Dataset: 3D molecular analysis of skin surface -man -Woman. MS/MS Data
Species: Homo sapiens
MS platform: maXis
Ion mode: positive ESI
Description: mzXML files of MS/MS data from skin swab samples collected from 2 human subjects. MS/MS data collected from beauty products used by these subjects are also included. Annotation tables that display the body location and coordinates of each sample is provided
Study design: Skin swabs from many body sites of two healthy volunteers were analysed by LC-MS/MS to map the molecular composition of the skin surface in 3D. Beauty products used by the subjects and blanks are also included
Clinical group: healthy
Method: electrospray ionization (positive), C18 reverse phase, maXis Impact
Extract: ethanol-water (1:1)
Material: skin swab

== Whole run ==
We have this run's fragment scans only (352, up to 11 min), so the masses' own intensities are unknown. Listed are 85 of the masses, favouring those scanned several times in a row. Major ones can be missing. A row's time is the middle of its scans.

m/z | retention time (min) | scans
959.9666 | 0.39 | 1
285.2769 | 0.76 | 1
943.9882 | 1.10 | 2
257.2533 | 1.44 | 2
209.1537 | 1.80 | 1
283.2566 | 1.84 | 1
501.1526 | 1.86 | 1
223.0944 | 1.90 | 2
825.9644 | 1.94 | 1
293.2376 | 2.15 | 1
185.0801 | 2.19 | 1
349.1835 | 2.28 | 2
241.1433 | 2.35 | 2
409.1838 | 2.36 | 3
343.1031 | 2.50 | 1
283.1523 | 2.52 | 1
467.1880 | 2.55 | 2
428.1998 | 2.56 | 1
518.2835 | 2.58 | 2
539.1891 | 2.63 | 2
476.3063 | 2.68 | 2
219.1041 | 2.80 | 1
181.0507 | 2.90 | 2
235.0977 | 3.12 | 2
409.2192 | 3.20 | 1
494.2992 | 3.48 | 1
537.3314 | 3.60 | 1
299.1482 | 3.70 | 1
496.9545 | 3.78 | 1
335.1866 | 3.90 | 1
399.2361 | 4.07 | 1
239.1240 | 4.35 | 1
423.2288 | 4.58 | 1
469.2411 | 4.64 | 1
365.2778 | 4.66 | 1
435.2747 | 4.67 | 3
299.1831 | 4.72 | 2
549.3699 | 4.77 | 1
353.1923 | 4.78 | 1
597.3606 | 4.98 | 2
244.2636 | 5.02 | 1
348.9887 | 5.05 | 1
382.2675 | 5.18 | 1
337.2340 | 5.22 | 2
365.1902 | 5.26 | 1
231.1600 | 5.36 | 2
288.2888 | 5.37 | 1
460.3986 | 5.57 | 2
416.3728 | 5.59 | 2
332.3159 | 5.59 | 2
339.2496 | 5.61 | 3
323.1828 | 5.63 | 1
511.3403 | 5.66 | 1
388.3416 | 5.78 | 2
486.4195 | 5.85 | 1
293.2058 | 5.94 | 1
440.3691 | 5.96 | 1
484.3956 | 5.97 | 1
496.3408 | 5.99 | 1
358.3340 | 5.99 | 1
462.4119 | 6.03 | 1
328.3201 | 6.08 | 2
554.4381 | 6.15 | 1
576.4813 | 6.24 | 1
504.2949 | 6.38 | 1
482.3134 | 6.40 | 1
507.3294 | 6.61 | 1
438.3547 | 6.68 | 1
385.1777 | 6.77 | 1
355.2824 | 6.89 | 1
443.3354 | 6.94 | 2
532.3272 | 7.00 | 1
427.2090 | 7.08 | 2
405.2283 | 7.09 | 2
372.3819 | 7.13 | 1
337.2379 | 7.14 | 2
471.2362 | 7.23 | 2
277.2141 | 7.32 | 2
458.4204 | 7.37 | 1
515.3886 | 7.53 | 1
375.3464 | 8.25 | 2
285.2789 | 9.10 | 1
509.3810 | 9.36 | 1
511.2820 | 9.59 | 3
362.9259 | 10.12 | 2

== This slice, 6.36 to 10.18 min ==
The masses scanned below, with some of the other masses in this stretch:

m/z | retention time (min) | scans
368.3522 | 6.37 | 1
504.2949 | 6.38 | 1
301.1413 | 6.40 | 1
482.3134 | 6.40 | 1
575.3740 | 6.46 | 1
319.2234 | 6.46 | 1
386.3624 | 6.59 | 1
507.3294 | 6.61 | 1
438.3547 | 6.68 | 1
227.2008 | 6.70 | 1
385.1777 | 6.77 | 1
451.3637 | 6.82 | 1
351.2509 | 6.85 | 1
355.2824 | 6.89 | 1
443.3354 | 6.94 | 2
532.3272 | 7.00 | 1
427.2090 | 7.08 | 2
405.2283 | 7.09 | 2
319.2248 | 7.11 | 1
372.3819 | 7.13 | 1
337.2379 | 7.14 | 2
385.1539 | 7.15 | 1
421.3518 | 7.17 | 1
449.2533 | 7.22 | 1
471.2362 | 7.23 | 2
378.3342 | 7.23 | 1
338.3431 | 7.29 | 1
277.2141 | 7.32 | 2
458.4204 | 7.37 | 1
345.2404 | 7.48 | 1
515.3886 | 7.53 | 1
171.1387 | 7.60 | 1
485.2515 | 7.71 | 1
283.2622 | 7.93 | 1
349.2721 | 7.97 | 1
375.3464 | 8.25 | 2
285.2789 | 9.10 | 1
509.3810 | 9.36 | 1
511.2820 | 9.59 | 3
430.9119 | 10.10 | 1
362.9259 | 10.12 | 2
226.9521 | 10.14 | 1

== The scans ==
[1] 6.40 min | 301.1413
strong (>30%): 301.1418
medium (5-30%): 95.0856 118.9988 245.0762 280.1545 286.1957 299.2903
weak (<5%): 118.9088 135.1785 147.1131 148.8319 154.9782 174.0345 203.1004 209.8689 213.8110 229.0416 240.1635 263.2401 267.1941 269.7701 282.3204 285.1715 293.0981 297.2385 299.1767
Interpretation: Composition C16H22NaO4+; not identified further. This ion alone may not settle the call.

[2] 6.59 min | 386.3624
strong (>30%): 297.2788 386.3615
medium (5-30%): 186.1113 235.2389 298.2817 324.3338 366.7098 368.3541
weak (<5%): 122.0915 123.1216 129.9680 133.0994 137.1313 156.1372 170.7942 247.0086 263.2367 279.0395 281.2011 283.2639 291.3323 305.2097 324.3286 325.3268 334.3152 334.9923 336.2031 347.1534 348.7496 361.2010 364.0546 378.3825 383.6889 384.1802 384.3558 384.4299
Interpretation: Best ion formula, uncertain: C23H48NO3+.

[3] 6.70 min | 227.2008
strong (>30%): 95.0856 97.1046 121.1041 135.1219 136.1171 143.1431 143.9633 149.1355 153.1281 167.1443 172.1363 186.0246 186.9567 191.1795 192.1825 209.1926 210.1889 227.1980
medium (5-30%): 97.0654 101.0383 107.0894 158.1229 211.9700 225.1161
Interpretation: C14H27O2+; most likely C14H26O2 as [M+H]+. No structure assigned. Much of the strong signal is not assigned to this ion.

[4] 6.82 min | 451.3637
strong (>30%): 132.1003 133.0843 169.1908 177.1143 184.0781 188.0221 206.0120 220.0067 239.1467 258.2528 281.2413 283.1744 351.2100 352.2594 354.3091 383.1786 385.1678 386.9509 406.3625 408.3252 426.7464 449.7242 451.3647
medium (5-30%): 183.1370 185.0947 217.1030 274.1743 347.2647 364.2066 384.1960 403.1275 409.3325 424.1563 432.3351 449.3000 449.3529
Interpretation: Best ion formula, uncertain: C24H51O7+. A better scan would help confirm this. Much of the strong signal is not assigned to this ion.

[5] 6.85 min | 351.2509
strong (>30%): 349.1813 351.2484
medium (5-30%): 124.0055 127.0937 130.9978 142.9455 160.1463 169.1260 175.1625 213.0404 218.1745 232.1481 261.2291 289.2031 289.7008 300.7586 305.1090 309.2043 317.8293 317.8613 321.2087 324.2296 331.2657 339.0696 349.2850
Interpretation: Best ion formula, uncertain: C19H36NaO4+. This ion alone may not settle the call. Much of the strong signal is not assigned to this ion.

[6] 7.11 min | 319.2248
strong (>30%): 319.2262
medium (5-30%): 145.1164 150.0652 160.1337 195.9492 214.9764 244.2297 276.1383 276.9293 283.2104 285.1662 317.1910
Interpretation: Best ion formula, uncertain: C20H31O3+. This ion alone may not settle the call.

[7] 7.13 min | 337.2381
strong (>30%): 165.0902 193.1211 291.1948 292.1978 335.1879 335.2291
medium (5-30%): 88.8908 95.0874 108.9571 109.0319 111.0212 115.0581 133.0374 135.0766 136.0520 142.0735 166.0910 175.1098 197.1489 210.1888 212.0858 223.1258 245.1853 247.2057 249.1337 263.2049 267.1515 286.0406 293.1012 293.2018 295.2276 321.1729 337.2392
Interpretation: Best ion formula, uncertain: C20H33O4+. Much of the strong signal is not assigned to this ion.

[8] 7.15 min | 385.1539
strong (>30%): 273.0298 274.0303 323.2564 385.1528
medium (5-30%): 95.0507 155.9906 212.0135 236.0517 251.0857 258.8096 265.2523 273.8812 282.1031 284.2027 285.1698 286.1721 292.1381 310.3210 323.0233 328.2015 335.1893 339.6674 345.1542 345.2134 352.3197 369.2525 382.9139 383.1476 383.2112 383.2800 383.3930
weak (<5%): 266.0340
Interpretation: [M+Na]+ of C20H27O4P; best candidate, uncertain: 2-Ethylhexyl diphenyl phosphate, CCCCC(CC)COP(=O)(Oc1ccccc1)Oc1ccccc1. Much of the strong signal is not assigned to this ion.

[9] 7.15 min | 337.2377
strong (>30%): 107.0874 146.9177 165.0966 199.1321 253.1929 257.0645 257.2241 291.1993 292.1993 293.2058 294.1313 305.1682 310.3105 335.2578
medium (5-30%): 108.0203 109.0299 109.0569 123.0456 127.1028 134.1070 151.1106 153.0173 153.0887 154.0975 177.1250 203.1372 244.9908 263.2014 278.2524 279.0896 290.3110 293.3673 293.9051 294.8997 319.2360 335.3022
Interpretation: Best ion formula, uncertain: C20H33O4+. A better scan would help confirm this. Much of the strong signal is not assigned to this ion.

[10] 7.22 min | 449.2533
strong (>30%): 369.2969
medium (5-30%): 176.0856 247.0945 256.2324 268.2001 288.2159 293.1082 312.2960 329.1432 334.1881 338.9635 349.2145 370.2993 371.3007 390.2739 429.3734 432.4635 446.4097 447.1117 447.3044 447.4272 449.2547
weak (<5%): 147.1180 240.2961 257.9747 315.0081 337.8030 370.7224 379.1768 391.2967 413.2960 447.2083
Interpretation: [M+Na]+ of C20H42O7S; probably 2-[2-(2-tetradecoxyethoxy)ethoxy]ethyl hydrogen sulfate, CCCCCCCCCCCCCCOCCOCCOCCOS(=O)(=O)O or a near isomer. Likely class: Organic sulfuric acids and derivatives. A better scan would help confirm this.
Peaks: m/z 147.1180 C11H15+; m/z 369.2969 C20H42NaO4+ (SO3 lost); m/z 379.1768 C15H32NaO7S+ (C5H10 lost); m/z 449.2547 C20H42NaO7S+ (precursor)

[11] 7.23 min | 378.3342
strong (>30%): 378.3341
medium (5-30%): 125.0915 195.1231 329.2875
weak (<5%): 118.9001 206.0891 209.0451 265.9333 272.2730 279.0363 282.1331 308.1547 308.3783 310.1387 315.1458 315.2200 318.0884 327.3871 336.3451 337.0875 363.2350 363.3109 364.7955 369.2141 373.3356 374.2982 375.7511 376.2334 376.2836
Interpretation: Best ion formula, uncertain: C22H45NNaO2+. This ion alone may not settle the call.

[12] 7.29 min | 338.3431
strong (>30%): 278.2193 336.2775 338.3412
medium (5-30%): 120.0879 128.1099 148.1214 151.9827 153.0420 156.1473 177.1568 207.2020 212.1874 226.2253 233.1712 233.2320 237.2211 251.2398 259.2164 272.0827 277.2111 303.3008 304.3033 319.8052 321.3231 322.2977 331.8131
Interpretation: Best ion formula, uncertain: C22H44NO+. A better scan would help confirm this. Much of the strong signal is not assigned to this ion.

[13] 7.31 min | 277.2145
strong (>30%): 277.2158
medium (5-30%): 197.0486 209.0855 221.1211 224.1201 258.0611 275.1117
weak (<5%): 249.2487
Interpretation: Best ion formula, uncertain: C16H30NaO2+. This ion alone may not settle the call.

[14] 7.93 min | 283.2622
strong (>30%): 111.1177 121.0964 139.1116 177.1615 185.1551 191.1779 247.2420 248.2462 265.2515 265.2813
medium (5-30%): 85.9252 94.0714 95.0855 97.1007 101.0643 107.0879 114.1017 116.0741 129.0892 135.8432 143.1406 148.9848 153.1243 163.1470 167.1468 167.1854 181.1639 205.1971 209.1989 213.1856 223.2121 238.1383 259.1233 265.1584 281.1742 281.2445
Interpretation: Composition C18H35O2+; not identified further. Much of the strong signal is not assigned to this ion.

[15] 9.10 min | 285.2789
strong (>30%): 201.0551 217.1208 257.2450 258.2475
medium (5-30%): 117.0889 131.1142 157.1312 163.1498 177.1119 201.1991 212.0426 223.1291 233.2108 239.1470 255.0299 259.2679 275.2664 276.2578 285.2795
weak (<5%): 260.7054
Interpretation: Tentatively ethyl hexadecanoate, CCCCCCCCCCCCCCCC(=O)OCC or a related isomer (C18H36O2, [M+H]+). Much of the strong signal is not assigned to this ion.

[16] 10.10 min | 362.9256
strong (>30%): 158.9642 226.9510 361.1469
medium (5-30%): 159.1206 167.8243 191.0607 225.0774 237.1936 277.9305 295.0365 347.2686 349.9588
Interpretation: Likely salt cluster ion. A better scan would help confirm this.

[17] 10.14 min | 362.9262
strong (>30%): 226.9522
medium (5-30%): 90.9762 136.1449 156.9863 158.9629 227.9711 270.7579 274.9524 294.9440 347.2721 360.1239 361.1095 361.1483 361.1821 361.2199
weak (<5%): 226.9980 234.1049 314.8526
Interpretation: Likely salt cluster ion. A better scan would help confirm this.

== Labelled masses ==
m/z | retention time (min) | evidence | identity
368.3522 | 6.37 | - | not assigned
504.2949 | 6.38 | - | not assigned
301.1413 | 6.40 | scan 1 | probably C16H22NaO4+
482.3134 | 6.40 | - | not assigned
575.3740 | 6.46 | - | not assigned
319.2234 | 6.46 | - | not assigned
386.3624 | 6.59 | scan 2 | tentatively C23H48NO3+
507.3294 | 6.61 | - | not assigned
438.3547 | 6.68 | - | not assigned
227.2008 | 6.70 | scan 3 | probably C14H26O2 [M+H]+ (the spectrum may be mixed)
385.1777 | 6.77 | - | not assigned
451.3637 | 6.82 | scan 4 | tentatively C24H51O7+ (the spectrum may be mixed)
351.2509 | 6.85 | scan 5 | tentatively C19H36NaO4+ (the spectrum may be mixed)
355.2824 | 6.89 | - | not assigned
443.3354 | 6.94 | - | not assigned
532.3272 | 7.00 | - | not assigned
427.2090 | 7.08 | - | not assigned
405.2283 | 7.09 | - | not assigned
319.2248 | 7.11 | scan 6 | tentatively C20H31O3+
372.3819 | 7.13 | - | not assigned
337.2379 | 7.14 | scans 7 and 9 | tentatively C20H33O4+ (the spectrum may be mixed)
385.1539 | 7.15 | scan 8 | tentatively 2-Ethylhexyl diphenyl phosphate, C20H27O4P [M+Na]+ (the spectrum may be mixed), usually a lab contaminant
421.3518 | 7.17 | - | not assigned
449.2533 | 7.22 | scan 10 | likely 2-[2-(2-tetradecoxyethoxy)ethoxy]ethyl hydrogen sulfate or an isomer, C20H42O7S [M+Na]+, usually a lab contaminant
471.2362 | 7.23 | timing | probably [M+2Na-H]+ of the molecule that gives 449.2533 (C20H42O7S), usually a lab contaminant
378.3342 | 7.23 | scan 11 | tentatively C22H45NNaO2+
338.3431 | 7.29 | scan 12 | tentatively C22H44NO+ (the spectrum may be mixed)
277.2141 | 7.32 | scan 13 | tentatively C16H30NaO2+
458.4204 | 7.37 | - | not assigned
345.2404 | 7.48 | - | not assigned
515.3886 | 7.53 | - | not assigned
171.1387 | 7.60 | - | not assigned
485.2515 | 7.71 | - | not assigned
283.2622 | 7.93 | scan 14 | probably C18H35O2+ (the spectrum may be mixed)
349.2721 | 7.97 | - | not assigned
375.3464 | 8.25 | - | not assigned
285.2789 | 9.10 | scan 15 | tentatively ethyl hexadecanoate or an isomer, C18H36O2 [M+H]+ (the spectrum may be mixed)
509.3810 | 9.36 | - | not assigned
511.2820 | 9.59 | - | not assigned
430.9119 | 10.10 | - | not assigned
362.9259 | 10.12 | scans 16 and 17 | probably a salt cluster ion
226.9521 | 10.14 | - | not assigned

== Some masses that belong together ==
- At 7.22 min, 2 masses probably come from one molecule, likely 2-[2-(2-tetradecoxyethoxy)ethoxy]ethyl hydrogen sulfate or an isomer (C20H42O7S), usually a lab contaminant: 449.2533 [M+Na]+ and 471.2362 [M+2Na-H]+.